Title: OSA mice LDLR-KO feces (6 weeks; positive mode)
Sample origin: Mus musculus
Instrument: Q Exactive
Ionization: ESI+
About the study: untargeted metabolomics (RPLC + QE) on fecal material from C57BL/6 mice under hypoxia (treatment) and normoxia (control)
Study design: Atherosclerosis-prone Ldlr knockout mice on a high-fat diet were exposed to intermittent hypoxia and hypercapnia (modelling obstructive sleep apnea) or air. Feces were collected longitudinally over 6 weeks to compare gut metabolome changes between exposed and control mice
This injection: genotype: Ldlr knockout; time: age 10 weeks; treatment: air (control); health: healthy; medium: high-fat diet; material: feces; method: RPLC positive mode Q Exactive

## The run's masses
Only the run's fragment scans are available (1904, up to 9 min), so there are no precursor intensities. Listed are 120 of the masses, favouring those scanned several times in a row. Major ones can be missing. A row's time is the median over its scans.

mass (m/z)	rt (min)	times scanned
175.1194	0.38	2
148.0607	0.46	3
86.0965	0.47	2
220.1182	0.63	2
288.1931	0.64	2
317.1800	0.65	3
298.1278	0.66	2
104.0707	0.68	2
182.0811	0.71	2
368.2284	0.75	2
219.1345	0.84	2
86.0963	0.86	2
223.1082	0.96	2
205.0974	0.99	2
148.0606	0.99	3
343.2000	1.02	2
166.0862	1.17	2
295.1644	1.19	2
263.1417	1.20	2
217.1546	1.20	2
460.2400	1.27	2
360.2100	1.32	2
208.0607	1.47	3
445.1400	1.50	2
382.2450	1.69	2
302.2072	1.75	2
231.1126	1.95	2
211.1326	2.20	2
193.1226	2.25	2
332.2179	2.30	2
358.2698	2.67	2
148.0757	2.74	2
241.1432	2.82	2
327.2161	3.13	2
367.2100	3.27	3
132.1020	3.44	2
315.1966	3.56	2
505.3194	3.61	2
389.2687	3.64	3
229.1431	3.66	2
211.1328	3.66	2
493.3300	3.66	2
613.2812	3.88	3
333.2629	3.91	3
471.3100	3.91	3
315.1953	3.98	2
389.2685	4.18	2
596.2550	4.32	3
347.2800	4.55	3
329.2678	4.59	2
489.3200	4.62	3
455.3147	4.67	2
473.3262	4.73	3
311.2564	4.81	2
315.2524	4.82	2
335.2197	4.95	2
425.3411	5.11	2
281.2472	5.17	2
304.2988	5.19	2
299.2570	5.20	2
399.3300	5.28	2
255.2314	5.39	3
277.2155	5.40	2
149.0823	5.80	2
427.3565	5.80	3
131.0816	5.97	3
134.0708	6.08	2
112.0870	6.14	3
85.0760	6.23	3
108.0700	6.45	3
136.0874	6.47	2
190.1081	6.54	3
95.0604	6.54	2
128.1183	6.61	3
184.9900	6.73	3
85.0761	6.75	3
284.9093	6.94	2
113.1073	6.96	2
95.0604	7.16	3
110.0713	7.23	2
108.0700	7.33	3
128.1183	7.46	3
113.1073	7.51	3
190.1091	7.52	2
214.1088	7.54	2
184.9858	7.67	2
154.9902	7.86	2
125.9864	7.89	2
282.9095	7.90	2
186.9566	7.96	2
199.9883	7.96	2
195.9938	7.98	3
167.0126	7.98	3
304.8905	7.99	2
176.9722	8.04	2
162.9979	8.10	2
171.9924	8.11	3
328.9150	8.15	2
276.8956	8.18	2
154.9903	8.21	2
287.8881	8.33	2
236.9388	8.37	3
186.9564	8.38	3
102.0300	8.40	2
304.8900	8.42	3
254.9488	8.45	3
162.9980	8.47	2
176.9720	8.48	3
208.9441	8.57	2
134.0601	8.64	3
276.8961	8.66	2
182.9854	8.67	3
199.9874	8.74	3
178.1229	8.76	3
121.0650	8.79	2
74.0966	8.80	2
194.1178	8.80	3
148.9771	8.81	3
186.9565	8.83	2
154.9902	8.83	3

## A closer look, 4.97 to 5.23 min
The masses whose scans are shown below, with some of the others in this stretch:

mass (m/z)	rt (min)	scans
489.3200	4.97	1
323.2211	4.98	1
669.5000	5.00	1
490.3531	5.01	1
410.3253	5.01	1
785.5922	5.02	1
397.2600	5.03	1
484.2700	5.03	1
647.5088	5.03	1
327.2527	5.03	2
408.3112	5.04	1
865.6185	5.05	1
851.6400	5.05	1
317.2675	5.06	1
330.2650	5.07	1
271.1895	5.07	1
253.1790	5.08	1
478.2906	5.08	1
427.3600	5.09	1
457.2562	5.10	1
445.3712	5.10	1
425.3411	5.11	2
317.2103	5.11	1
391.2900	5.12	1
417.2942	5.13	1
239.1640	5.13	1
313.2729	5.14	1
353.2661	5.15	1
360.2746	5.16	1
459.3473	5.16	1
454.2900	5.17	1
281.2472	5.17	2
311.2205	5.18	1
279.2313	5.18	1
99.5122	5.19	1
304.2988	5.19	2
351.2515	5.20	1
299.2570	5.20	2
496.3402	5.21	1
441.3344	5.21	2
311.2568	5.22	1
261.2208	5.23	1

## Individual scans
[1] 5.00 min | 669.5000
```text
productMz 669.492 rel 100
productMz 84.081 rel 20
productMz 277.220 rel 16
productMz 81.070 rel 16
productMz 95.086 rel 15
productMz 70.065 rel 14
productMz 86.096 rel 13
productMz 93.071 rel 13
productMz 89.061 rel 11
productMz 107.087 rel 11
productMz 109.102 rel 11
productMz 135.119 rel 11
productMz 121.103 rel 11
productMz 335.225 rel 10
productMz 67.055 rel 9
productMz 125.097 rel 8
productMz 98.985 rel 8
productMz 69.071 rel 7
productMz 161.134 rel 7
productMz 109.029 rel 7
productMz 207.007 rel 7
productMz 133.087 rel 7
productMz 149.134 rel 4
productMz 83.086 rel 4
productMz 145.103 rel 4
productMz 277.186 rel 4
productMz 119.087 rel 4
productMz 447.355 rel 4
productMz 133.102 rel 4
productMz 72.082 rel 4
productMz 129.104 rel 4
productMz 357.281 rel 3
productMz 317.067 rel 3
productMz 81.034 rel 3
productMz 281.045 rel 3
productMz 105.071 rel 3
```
Low-mass fragments fit 149.134 C11H17+, 133.102 C10H13+, 129.104 C6H13N2O+, 125.097 C8H13O+, 119.087 C9H11+, 109.102 C8H13+, 107.087 C8H11+, 105.071 C8H9+, 95.086 C7H11+, 93.071 C7H9+, 89.061 C4H9O2+, 86.096 C5H12N+, 84.081 C5H10N+, 83.086 C6H11+, 81.070 C6H9+, 72.082 C4H10N+, 70.065 C4H8N+, 69.071 C5H9+, 67.055 C5H7+. Commonly read as 89.061 (polyethylene glycol unit), 86.096 (leucine or isoleucine immonium), 84.081 (lysine or pipecolate immonium), though other structures fit. Formula: undetermined. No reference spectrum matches.

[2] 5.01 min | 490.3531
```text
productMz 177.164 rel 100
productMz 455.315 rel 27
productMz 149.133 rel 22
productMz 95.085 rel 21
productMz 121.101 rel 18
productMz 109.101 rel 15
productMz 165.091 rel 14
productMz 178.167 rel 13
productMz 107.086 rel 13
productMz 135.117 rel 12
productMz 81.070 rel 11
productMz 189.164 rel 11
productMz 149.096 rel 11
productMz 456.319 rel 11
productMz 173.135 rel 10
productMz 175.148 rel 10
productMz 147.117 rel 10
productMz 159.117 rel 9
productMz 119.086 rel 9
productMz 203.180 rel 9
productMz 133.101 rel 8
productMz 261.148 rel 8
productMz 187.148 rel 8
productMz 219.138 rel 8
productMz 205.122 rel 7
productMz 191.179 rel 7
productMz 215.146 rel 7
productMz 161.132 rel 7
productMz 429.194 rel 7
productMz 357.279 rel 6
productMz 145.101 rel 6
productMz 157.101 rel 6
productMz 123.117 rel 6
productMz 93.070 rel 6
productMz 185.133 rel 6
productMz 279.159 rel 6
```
Ion C29H48NO5+, likely [M+NH4]+ of C29H44O5; structure open.
Peak assignments:
  m/z 81.070 C6H9+
  m/z 93.070 C7H9+
  m/z 95.085 C7H11+
  m/z 107.086 C8H11+
  m/z 109.101 C8H13+
  m/z 119.086 C9H11+
  m/z 123.117 C9H15+
  m/z 133.101 C10H13+
  m/z 135.117 C10H15+
  m/z 145.101 C11H13+
  m/z 147.117 C11H15+
  m/z 149.096 C10H13O+
  m/z 149.133 C11H17+
  m/z 157.101 C12H13+
  m/z 159.117 C12H15+
  m/z 161.132 C12H17+
  m/z 165.091 C10H13O2+
  m/z 175.148 C13H19+
  m/z 177.164 C13H21+
  m/z 185.133 C14H17+
  m/z 187.148 C14H19+
  m/z 189.164 C14H21+
  m/z 191.179 C14H23+
  m/z 203.180 C15H23+
  m/z 205.122 C13H17O2+
  m/z 219.138 C14H19O2+
  m/z 261.148 C16H21O3+
  m/z 279.159 C16H23O4+
  m/z 357.279 C24H37O2+
  m/z 455.315 C29H43O4+ (loss of H2O + NH3)

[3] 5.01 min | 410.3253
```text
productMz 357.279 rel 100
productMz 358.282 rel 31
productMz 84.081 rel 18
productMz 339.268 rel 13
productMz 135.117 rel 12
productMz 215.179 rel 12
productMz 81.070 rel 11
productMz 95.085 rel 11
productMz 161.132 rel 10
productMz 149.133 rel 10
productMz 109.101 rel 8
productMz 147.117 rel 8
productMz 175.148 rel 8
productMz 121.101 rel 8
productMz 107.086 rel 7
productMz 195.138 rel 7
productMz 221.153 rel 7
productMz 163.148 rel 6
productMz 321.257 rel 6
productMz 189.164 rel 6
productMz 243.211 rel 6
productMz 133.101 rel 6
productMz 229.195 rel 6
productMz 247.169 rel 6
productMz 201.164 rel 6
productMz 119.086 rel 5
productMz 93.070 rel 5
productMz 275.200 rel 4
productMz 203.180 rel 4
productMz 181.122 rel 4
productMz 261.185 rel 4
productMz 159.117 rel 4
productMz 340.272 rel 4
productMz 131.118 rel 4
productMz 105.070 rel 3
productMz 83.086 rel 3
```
Likely Deoxycholic acid, CC(CCC(=O)O)C1CCC2C3CCC4CC(O)CCC4(C)C3CC(O)C12C or a close isomer (C24H40O4, [M+NH4]+). Likely class: Steroids and steroid derivatives.
Structure candidates for C24H40O4 [M+NH4]+, most likely first:
  Deoxycholic acid, CC(CCC(=O)O)C1CCC2C3CCC4CC(O)CCC4(C)C3CC(O)C12C (41%)
  Hyodeoxycholic acid, CC(CCC(=O)O)C1CCC2C3CC(O)C4CC(O)CCC4(C)C3CCC12C (8%)
  ChenoDeoxyCholic acid, CC(CCC(=O)O)C1CCC2C3C(O)CC4CC(O)CCC4(C)C3CCC12C (8%)
  CC(CCC(=O)O)C1CCC2C3CCC4CC(O)CCC4(C)C3C(O)CC12C (4%)
  11beta,12beta-Dihydroxy-5beta-cholan-24-oic Acid, CC(CCC(=O)O)C1CCC2C3CCC4CCCCC4(C)C3C(O)C(O)C12C (4%)
  none of these (35%)
Peak assignments:
  m/z 81.070 C6H9+
  m/z 93.070 C7H9+
  m/z 95.085 C7H11+
  m/z 107.086 C8H11+
  m/z 109.101 C8H13+
  m/z 119.086 C9H11+
  m/z 133.101 C10H13+
  m/z 135.117 C10H15+
  m/z 147.117 C11H15+
  m/z 149.133 C11H17+
  m/z 161.132 C12H17+
  m/z 163.148 C12H19+
  m/z 175.148 C13H19+
  m/z 181.122 C11H17O2+
  m/z 189.164 C14H21+
  m/z 195.138 C12H19O2+
  m/z 201.164 C15H21+
  m/z 203.180 C15H23+
  m/z 215.179 C16H23+
  m/z 221.153 C14H21O2+
  m/z 321.257 C24H33+
  m/z 339.268 C24H35O+
  m/z 357.279 C24H37O2+ (loss of 2 H2O + NH3)

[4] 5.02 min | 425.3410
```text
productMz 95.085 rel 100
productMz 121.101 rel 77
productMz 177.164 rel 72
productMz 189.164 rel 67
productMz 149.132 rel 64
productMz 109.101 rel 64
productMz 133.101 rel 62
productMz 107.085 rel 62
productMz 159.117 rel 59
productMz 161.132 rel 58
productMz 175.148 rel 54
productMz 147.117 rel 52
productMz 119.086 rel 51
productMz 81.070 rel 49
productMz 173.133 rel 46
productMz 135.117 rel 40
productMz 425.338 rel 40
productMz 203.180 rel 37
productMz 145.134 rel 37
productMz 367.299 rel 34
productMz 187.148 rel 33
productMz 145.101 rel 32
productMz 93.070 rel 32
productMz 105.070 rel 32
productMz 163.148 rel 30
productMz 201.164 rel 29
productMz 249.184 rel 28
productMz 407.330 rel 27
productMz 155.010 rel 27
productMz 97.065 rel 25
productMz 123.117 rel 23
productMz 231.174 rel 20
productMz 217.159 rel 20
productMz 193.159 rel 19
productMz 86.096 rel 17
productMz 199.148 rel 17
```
Mass differences fit H2O to 407.330. Low-mass fragments fit 149.132 C11H17+, 147.117 C11H15+, 145.101 C11H13+, 135.117 C10H15+, 133.101 C10H13+, 123.117 C9H15+, 119.086 C9H11+, 109.101 C8H13+, 107.085 C8H11+, 105.070 C8H9+, 95.085 C7H11+, 93.070 C7H9+, 86.096 C5H12N+, 81.070 C6H9+. Commonly read as 86.096 (leucine or isoleucine immonium), though other structures fit. Formula: undetermined. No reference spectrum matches.

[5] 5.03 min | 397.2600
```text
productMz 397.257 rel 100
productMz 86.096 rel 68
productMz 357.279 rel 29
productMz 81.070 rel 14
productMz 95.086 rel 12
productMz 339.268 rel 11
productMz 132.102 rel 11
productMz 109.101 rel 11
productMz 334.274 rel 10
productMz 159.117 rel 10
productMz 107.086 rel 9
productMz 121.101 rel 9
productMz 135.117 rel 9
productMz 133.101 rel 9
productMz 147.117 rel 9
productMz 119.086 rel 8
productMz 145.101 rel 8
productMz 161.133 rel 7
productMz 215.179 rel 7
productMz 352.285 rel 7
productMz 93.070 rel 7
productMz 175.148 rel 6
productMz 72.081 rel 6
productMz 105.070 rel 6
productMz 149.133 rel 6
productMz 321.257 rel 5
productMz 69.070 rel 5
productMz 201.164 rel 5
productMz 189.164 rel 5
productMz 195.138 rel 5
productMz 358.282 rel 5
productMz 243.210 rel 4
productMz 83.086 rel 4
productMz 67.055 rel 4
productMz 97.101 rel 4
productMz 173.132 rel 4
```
Low-mass fragments fit 161.133 C12H17+, 159.117 C12H15+, 149.133 C11H17+, 147.117 C11H15+, 145.101 C11H13+, 135.117 C10H15+, 133.101 C10H13+, 119.086 C9H11+, 109.101 C8H13+, 107.086 C8H11+, 105.070 C8H9+, 97.101 C7H13+, 95.086 C7H11+, 93.070 C7H9+, 86.096 C5H12N+, 83.086 C6H11+, 81.070 C6H9+, 72.081 C4H10N+, 69.070 C5H9+, 67.055 C5H7+. Commonly read as 86.096 (leucine or isoleucine immonium), though other structures fit. Formula: undetermined. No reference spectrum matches.

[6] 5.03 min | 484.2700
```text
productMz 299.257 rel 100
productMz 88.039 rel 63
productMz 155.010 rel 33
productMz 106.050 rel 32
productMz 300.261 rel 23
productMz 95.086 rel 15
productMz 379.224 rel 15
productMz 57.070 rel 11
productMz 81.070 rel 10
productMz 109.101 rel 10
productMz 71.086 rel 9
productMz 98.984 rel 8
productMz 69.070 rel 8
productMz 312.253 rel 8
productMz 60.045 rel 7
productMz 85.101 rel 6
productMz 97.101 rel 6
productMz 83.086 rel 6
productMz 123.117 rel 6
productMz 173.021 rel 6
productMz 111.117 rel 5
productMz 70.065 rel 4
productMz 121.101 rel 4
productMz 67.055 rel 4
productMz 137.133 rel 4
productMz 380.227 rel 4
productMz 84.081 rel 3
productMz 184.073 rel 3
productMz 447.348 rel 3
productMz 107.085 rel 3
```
Probably LPS 15:0, C21H42NO9P, as [M+H]+. A better scan would help confirm this.
Peak assignments:
  m/z 57.070 C4H9+
  m/z 60.045 C2H6NO+
  m/z 69.070 C5H9+
  m/z 71.086 C5H11+
  m/z 81.070 C6H9+
  m/z 83.086 C6H11+
  m/z 85.101 C6H13+
  m/z 88.039 C3H6NO2+
  m/z 95.086 C7H11+
  m/z 97.101 C7H13+
  m/z 98.984 H4O4P+
  m/z 106.050 C3H8NO3+
  m/z 109.101 C8H13+
  m/z 111.117 C8H15+
  m/z 123.117 C9H15+
  m/z 155.010 C3H8O5P+
  m/z 173.021 C3H10O6P+
  m/z 299.257 C18H35O3+
  m/z 312.253 C18H34NO3+
  m/z 379.224 C18H36O6P+

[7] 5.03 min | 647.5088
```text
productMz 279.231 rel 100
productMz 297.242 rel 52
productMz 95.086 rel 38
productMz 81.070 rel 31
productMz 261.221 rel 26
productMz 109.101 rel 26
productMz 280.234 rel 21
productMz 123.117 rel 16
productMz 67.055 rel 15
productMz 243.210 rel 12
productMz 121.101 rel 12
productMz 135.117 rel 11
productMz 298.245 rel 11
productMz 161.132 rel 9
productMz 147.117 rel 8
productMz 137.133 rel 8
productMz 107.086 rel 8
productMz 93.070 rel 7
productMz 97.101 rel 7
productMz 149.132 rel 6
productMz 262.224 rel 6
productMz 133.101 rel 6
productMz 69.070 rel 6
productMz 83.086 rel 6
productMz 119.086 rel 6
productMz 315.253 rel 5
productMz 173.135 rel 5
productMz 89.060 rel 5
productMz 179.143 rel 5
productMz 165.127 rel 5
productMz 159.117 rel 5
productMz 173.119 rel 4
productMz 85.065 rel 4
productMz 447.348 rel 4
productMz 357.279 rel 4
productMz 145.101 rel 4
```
Low-mass fragments fit 149.132 C11H17+, 147.117 C11H15+, 137.133 C10H17+, 135.117 C10H15+, 133.101 C10H13+, 123.117 C9H15+, 119.086 C9H11+, 109.101 C8H13+, 107.086 C8H11+, 97.101 C7H13+, 95.086 C7H11+, 93.070 C7H9+, 83.086 C6H11+, 81.070 C6H9+, 69.070 C5H9+, 67.055 C5H7+. Tentative formulas, best first: C36H71O9+ 0.49. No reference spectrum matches.

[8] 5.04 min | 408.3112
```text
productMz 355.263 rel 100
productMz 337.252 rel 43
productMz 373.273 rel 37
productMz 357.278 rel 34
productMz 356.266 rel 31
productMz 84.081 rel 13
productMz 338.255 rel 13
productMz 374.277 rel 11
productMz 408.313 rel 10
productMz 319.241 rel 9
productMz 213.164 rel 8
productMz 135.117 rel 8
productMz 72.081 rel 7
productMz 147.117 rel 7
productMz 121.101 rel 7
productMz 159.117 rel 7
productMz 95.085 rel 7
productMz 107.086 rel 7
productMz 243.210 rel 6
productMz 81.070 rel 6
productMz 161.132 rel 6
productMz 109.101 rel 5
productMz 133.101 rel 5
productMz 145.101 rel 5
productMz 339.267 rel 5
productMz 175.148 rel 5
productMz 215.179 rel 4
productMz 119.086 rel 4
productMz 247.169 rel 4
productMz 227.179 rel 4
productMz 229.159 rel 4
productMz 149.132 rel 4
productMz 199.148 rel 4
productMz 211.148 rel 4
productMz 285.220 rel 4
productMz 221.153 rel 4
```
[M+NH4]+ of C24H38O4; a weak lead is 7alpha-hydroxy-3-oxo-5beta-cholan-24-oate, CC(CCC(=O)O)C1CCC2C3C(O)CC4CC(=O)CCC4(C)C3CCC12C or something close to it.
Structure candidates for C24H38O4 [M+NH4]+, most likely first:
  7alpha-hydroxy-3-oxo-5beta-cholan-24-oate, CC(CCC(=O)O)C1CCC2C3C(O)CC4CC(=O)CCC4(C)C3CCC12C (42%)
  12alpha-hydroxy-3-oxo-5beta-cholan-24-oate, CC(CCC(=O)O)C1CCC2C3CCC4CC(=O)CCC4(C)C3CC(O)C12C (24%)
  3beta-Hydroxy-11-oxo-5beta-cholan-24-oic Acid, CC(CCC(=O)O)C1CCC2C3CCC4CC(O)CCC4(C)C3C(=O)CC12C (6%)
  CC(CCC(=O)O)C1CCC2C3CC(=O)C4CC(O)CCC4(C)C3CCC12C (5%)
  none of these (23%)
Peak assignments:
  m/z 81.070 C6H9+
  m/z 95.085 C7H11+
  m/z 107.086 C8H11+
  m/z 109.101 C8H13+
  m/z 119.086 C9H11+
  m/z 133.101 C10H13+
  m/z 135.117 C10H15+
  m/z 145.101 C11H13+
  m/z 147.117 C11H15+
  m/z 159.117 C12H15+
  m/z 161.132 C12H17+
  m/z 175.148 C13H19+
  m/z 213.164 C16H21+
  m/z 215.179 C16H23+
  m/z 243.210 C18H27+
  m/z 247.169 C16H23O2+
  m/z 319.241 C24H31+
  m/z 337.252 C24H33O+
  m/z 355.263 C24H35O2+ (loss of 2 H2O + NH3)
  m/z 373.273 C24H37O3+ (loss of H2O + NH3)
  m/z 408.313 C24H42NO4+ precursor

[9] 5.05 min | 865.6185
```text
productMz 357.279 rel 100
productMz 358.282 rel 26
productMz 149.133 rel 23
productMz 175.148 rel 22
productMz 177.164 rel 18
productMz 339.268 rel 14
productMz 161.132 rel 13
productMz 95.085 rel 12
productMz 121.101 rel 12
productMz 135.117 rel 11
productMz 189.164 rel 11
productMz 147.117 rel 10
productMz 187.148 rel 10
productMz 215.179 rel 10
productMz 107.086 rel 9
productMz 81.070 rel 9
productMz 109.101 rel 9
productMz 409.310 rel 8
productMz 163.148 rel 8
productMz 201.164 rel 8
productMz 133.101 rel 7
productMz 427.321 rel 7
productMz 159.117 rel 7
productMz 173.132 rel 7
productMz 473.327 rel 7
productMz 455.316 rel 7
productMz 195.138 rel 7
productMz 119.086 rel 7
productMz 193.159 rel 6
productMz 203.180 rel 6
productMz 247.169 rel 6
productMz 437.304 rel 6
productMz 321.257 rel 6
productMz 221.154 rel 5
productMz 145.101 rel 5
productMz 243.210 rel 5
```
Tentative composition C50H86N2NaO8+. Another ion of the same compound would help confirm this.
Peak assignments:
  m/z 81.070 C6H9+
  m/z 95.085 C7H11+
  m/z 107.086 C8H11+
  m/z 109.101 C8H13+
  m/z 119.086 C9H11+
  m/z 133.101 C10H13+
  m/z 135.117 C10H15+
  m/z 145.101 C11H13+
  m/z 147.117 C11H15+
  m/z 149.133 C11H17+
  m/z 159.117 C12H15+
  m/z 161.132 C12H17+
  m/z 163.148 C12H19+
  m/z 173.132 C13H17+
  m/z 175.148 C13H19+
  m/z 177.164 C13H21+
  m/z 187.148 C14H19+
  m/z 189.164 C14H21+
  m/z 193.159 C13H21O+
  m/z 195.138 C12H19O2+
  m/z 201.164 C15H21+
  m/z 203.180 C15H23+
  m/z 215.179 C16H23+
  m/z 221.154 C14H21O2+

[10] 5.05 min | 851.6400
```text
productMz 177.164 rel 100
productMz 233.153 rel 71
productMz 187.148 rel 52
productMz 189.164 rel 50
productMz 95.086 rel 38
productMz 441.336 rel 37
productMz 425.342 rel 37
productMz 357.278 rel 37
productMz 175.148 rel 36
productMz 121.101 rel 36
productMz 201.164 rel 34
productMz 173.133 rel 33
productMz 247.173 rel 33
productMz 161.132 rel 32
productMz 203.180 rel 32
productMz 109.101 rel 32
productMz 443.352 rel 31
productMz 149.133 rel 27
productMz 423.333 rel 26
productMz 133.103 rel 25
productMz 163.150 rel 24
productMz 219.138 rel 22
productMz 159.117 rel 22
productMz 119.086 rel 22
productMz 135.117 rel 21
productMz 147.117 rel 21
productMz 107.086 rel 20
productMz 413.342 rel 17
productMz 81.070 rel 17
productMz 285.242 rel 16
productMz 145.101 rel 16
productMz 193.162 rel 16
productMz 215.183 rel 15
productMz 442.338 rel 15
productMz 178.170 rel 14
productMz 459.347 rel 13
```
Low-mass fragments fit 173.133 C13H17+, 161.132 C12H17+, 159.117 C12H15+, 149.133 C11H17+, 147.117 C11H15+, 145.101 C11H13+, 135.117 C10H15+, 119.086 C9H11+, 109.101 C8H13+, 107.086 C8H11+, 95.086 C7H11+, 81.070 C6H9+. Formula: undetermined. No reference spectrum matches.

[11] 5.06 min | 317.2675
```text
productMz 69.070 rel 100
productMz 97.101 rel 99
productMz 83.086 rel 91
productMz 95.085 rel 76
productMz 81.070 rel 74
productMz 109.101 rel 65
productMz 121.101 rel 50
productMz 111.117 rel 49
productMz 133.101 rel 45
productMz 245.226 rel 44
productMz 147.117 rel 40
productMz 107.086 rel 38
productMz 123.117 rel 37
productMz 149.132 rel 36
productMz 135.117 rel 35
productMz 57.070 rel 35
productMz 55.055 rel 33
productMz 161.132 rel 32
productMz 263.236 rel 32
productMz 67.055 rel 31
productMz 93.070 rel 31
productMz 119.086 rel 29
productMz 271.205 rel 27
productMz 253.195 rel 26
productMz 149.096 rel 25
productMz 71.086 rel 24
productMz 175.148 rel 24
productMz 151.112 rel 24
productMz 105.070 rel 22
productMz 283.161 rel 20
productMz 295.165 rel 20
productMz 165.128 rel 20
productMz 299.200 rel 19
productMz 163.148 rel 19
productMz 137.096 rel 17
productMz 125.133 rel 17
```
Likely 9,10-Dihydroxystearic acid, CCCCCCCCC(O)C(O)CCCCCCCC(=O)O or a close isomer (C18H36O4, [M+H]+).
Peak assignments:
  m/z 55.055 C4H7+
  m/z 57.070 C4H9+
  m/z 67.055 C5H7+
  m/z 69.070 C5H9+
  m/z 71.086 C5H11+
  m/z 81.070 C6H9+
  m/z 83.086 C6H11+
  m/z 93.070 C7H9+
  m/z 95.085 C7H11+
  m/z 97.101 C7H13+
  m/z 105.070 C8H9+
  m/z 107.086 C8H11+
  m/z 109.101 C8H13+
  m/z 111.117 C8H15+
  m/z 119.086 C9H11+
  m/z 123.117 C9H15+
  m/z 125.133 C9H17+
  m/z 133.101 C10H13+
  m/z 135.117 C10H15+
  m/z 137.096 C9H13O+
  m/z 147.117 C11H15+
  m/z 149.096 C10H13O+
  m/z 149.132 C11H17+
  m/z 151.112 C10H15O+
  m/z 161.132 C12H17+
  m/z 163.148 C12H19+
  m/z 165.128 C11H17O+
  m/z 245.226 C18H29+
  m/z 263.236 C18H31O+ (loss of 3 H2O)

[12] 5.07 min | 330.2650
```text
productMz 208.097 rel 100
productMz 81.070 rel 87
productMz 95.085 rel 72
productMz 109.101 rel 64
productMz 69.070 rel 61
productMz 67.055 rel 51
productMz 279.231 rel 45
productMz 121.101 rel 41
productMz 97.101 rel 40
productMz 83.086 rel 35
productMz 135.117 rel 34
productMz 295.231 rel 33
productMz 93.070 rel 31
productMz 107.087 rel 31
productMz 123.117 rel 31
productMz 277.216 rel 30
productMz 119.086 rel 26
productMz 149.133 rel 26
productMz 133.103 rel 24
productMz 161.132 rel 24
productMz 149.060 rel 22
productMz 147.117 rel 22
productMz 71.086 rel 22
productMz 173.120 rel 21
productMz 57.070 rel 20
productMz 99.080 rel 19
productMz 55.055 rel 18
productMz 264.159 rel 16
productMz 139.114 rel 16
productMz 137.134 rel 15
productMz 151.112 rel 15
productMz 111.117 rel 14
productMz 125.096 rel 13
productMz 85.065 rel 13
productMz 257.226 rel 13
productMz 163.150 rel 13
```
The ion is C18H36NO4+.
Peak assignments:
  m/z 55.055 C4H7+
  m/z 57.070 C4H9+
  m/z 67.055 C5H7+
  m/z 69.070 C5H9+
  m/z 71.086 C5H11+
  m/z 81.070 C6H9+
  m/z 83.086 C6H11+
  m/z 85.065 C5H9O+
  m/z 93.070 C7H9+
  m/z 95.085 C7H11+
  m/z 97.101 C7H13+
  m/z 99.080 C6H11O+
  m/z 107.087 C8H11+
  m/z 109.101 C8H13+
  m/z 111.117 C8H15+
  m/z 119.086 C9H11+
  m/z 123.117 C9H15+
  m/z 125.096 C8H13O+
  m/z 135.117 C10H15+
  m/z 147.117 C11H15+
  m/z 149.060 C9H9O2+
  m/z 149.133 C11H17+
  m/z 151.112 C10H15O+
  m/z 161.132 C12H17+
  m/z 277.216 C18H29O2+ (loss of 2 H2O + NH3)

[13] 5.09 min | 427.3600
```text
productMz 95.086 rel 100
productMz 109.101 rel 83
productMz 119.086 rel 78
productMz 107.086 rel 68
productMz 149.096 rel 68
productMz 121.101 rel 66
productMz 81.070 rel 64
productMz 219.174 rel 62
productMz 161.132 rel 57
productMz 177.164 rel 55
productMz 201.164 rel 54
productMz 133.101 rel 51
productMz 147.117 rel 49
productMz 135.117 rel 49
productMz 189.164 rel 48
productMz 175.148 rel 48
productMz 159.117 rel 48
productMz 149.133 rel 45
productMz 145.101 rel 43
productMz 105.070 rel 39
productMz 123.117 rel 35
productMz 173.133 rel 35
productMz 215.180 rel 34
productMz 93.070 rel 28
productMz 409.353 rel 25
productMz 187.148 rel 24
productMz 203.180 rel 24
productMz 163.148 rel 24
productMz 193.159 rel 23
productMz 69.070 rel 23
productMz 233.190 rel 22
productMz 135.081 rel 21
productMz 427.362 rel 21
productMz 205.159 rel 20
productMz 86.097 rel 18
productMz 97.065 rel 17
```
Low-mass fragments fit 173.133 C13H17+, 149.133 C11H17+, 147.117 C11H15+, 145.101 C11H13+, 135.117 C10H15+, 133.101 C10H13+, 123.117 C9H15+, 119.086 C9H11+, 109.101 C8H13+, 107.086 C8H11+, 105.070 C8H9+, 95.086 C7H11+, 93.070 C7H9+, 86.097 C5H12N+, 81.070 C6H9+, 69.070 C5H9+. Commonly read as 86.097 (leucine or isoleucine immonium), though other structures fit. Formula: undetermined. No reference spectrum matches.

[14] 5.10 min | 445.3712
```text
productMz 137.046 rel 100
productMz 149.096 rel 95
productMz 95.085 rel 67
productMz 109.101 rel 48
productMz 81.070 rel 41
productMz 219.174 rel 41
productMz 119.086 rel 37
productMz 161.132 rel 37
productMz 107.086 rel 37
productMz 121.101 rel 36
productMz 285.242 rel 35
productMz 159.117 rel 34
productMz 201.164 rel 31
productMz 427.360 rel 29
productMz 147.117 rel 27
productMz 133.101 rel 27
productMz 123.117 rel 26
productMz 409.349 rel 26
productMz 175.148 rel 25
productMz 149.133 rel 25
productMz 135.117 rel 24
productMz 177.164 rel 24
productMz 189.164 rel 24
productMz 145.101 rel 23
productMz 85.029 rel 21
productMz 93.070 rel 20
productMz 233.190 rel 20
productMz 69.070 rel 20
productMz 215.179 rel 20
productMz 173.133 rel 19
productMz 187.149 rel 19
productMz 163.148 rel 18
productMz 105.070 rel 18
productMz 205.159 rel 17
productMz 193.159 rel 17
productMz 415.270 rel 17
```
The ion is C29H49O3+. Another ion of the same compound would help confirm this.
Peak assignments:
  m/z 69.070 C5H9+
  m/z 81.070 C6H9+
  m/z 85.029 C4H5O2+
  m/z 93.070 C7H9+
  m/z 95.085 C7H11+
  m/z 105.070 C8H9+
  m/z 107.086 C8H11+
  m/z 109.101 C8H13+
  m/z 119.086 C9H11+
  m/z 123.117 C9H15+
  m/z 133.101 C10H13+
  m/z 135.117 C10H15+
  m/z 145.101 C11H13+
  m/z 147.117 C11H15+
  m/z 149.096 C10H13O+
  m/z 149.133 C11H17+
  m/z 159.117 C12H15+
  m/z 161.132 C12H17+
  m/z 163.148 C12H19+
  m/z 173.133 C13H17+
  m/z 175.148 C13H19+
  m/z 177.164 C13H21+
  m/z 187.149 C14H19+
  m/z 189.164 C14H21+
  m/z 193.159 C13H21O+
  m/z 201.164 C15H21+
  m/z 205.159 C14H21O+
  m/z 215.179 C16H23+
  m/z 219.174 C15H23O+
  m/z 233.190 C16H25O+
  m/z 285.242 C17H33O3+
  m/z 409.349 C29H45O+ (loss of 2 H2O)
  m/z 427.360 C29H47O2+ (loss of H2O)

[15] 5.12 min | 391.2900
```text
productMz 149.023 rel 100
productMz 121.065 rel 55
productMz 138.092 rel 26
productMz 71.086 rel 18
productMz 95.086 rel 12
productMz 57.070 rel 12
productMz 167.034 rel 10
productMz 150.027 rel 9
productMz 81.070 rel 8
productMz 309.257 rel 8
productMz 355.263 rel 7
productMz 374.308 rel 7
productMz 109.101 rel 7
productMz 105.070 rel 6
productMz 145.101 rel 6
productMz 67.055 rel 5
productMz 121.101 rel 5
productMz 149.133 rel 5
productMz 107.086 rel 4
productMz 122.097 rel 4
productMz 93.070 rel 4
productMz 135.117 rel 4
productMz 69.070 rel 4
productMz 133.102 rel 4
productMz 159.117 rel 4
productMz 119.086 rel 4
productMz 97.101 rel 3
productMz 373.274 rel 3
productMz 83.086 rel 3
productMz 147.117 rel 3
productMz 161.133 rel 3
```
Low-mass fragments fit 145.101 C11H13+, 109.101 C8H13+, 105.070 C8H9+, 95.086 C7H11+, 81.070 C6H9+, 71.086 C5H11+, 57.070 C4H9+. Formula: undetermined. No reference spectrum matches.

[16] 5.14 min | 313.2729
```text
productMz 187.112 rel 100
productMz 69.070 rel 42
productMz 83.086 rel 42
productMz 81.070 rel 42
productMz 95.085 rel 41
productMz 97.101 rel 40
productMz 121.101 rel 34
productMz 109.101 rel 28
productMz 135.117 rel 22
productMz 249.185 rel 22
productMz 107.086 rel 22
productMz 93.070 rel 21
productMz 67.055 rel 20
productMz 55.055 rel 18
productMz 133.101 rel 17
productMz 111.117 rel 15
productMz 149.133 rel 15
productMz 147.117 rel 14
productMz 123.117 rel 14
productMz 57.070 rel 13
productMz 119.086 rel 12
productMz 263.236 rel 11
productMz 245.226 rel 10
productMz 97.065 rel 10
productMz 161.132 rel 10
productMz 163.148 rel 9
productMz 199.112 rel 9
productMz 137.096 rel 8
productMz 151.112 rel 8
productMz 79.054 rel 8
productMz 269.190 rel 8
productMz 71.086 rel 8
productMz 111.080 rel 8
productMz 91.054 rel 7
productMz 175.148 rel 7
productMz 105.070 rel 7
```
The ion is C19H37O3+.
Peak assignments:
  m/z 55.055 C4H7+
  m/z 57.070 C4H9+
  m/z 67.055 C5H7+
  m/z 69.070 C5H9+
  m/z 71.086 C5H11+
  m/z 79.054 C6H7+
  m/z 81.070 C6H9+
  m/z 83.086 C6H11+
  m/z 91.054 C7H7+
  m/z 93.070 C7H9+
  m/z 95.085 C7H11+
  m/z 97.065 C6H9O+
  m/z 97.101 C7H13+
  m/z 105.070 C8H9+
  m/z 107.086 C8H11+
  m/z 109.101 C8H13+
  m/z 111.080 C7H11O+
  m/z 111.117 C8H15+
  m/z 119.086 C9H11+
  m/z 123.117 C9H15+
  m/z 133.101 C10H13+
  m/z 135.117 C10H15+
  m/z 137.096 C9H13O+
  m/z 147.117 C11H15+
  m/z 149.133 C11H17+
  m/z 151.112 C10H15O+
  m/z 161.132 C12H17+
  m/z 163.148 C12H19+
  m/z 245.226 C18H29+
  m/z 263.236 C18H31O+

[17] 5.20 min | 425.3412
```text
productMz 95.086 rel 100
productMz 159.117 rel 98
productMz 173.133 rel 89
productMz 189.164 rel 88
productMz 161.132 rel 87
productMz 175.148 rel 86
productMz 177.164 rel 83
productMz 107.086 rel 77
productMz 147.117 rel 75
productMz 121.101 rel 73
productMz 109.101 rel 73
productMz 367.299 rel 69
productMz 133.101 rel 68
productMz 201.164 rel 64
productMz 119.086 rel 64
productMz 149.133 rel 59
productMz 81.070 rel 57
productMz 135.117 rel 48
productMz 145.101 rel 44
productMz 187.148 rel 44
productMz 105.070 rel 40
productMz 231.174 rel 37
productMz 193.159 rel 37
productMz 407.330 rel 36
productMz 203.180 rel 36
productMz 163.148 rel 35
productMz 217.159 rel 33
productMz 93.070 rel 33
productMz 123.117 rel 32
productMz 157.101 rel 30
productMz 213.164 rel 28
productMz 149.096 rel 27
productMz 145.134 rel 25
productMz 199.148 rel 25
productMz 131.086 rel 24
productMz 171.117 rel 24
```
Mass differences fit H2O to 407.330. Low-mass fragments fit 173.133 C13H17+, 163.148 C12H19+, 161.132 C12H17+, 159.117 C12H15+, 157.101 C12H13+, 149.133 C11H17+, 147.117 C11H15+, 145.101 C11H13+, 135.117 C10H15+, 133.101 C10H13+, 131.086 C10H11+, 123.117 C9H15+, 119.086 C9H11+, 109.101 C8H13+, 107.086 C8H11+, 105.070 C8H9+, 95.086 C7H11+, 93.070 C7H9+, 81.070 C6H9+. Formula: undetermined. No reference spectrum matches.

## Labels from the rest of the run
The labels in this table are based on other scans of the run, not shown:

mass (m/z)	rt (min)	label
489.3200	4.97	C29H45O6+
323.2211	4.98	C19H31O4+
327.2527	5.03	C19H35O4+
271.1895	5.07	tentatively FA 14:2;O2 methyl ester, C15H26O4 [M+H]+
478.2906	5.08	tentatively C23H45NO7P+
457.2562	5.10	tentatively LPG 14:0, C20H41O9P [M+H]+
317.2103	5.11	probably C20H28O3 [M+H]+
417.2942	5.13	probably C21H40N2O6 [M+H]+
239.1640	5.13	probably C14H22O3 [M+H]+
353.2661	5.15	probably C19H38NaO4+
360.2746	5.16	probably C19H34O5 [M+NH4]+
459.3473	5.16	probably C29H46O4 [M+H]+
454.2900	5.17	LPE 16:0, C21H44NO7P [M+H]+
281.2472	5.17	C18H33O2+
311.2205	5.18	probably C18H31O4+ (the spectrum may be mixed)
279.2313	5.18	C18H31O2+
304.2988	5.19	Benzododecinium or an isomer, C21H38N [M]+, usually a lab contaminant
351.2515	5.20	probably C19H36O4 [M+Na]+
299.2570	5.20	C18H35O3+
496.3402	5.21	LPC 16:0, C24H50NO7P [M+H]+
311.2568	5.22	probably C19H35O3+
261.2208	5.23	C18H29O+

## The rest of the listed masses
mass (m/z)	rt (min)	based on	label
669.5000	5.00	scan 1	not assigned
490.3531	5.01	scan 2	probably C29H44O5 [M+NH4]+
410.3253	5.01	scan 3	likely Deoxycholic acid or an isomer, C24H40O4 [M+NH4]+
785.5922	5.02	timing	probably [2M+H]+ of the molecule that gives 410.3253 (likely Deoxycholic acid or an isomer)
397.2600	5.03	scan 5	not assigned
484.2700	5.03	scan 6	likely LPS 15:0, C21H42NO9P [M+H]+
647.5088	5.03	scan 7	not assigned
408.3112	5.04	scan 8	tentatively 7alpha-hydroxy-3-oxo-5beta-cholan-24-oate or an isomer, C24H38O4 [M+NH4]+
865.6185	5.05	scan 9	tentatively C50H86N2NaO8+
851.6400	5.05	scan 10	not assigned
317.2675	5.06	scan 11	likely 9,10-Dihydroxystearic acid or an isomer, C18H36O4 [M+H]+
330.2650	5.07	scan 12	C18H36NO4+
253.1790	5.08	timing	probably [M+H-H2O]+ of the molecule that gives 271.1895 (tentatively FA 14:2;O2 methyl ester)
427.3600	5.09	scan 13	not assigned
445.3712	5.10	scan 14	probably C29H49O3+
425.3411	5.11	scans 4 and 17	not assigned
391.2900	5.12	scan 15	not assigned
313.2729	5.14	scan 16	C19H37O3+
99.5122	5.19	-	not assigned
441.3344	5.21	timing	probably [M+H-H2O]+ of the molecule that gives 459.3473 (C29H46O4)

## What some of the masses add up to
- At 5.01 min, 2 masses probably come from one molecule, likely Deoxycholic acid or an isomer (C24H40O4): 410.3253 [M+NH4]+ and 785.5922 [2M+H]+.
- At 5.07 min, 2 masses probably come from one molecule, tentatively FA 14:2;O2 methyl ester (C15H26O4): 271.1895 [M+H]+ and 253.1790 [M+H-H2O]+.
- At 5.16 min, 2 masses probably come from one molecule, C29H46O4: 459.3473 [M+H]+ and 441.3344 [M+H-H2O]+.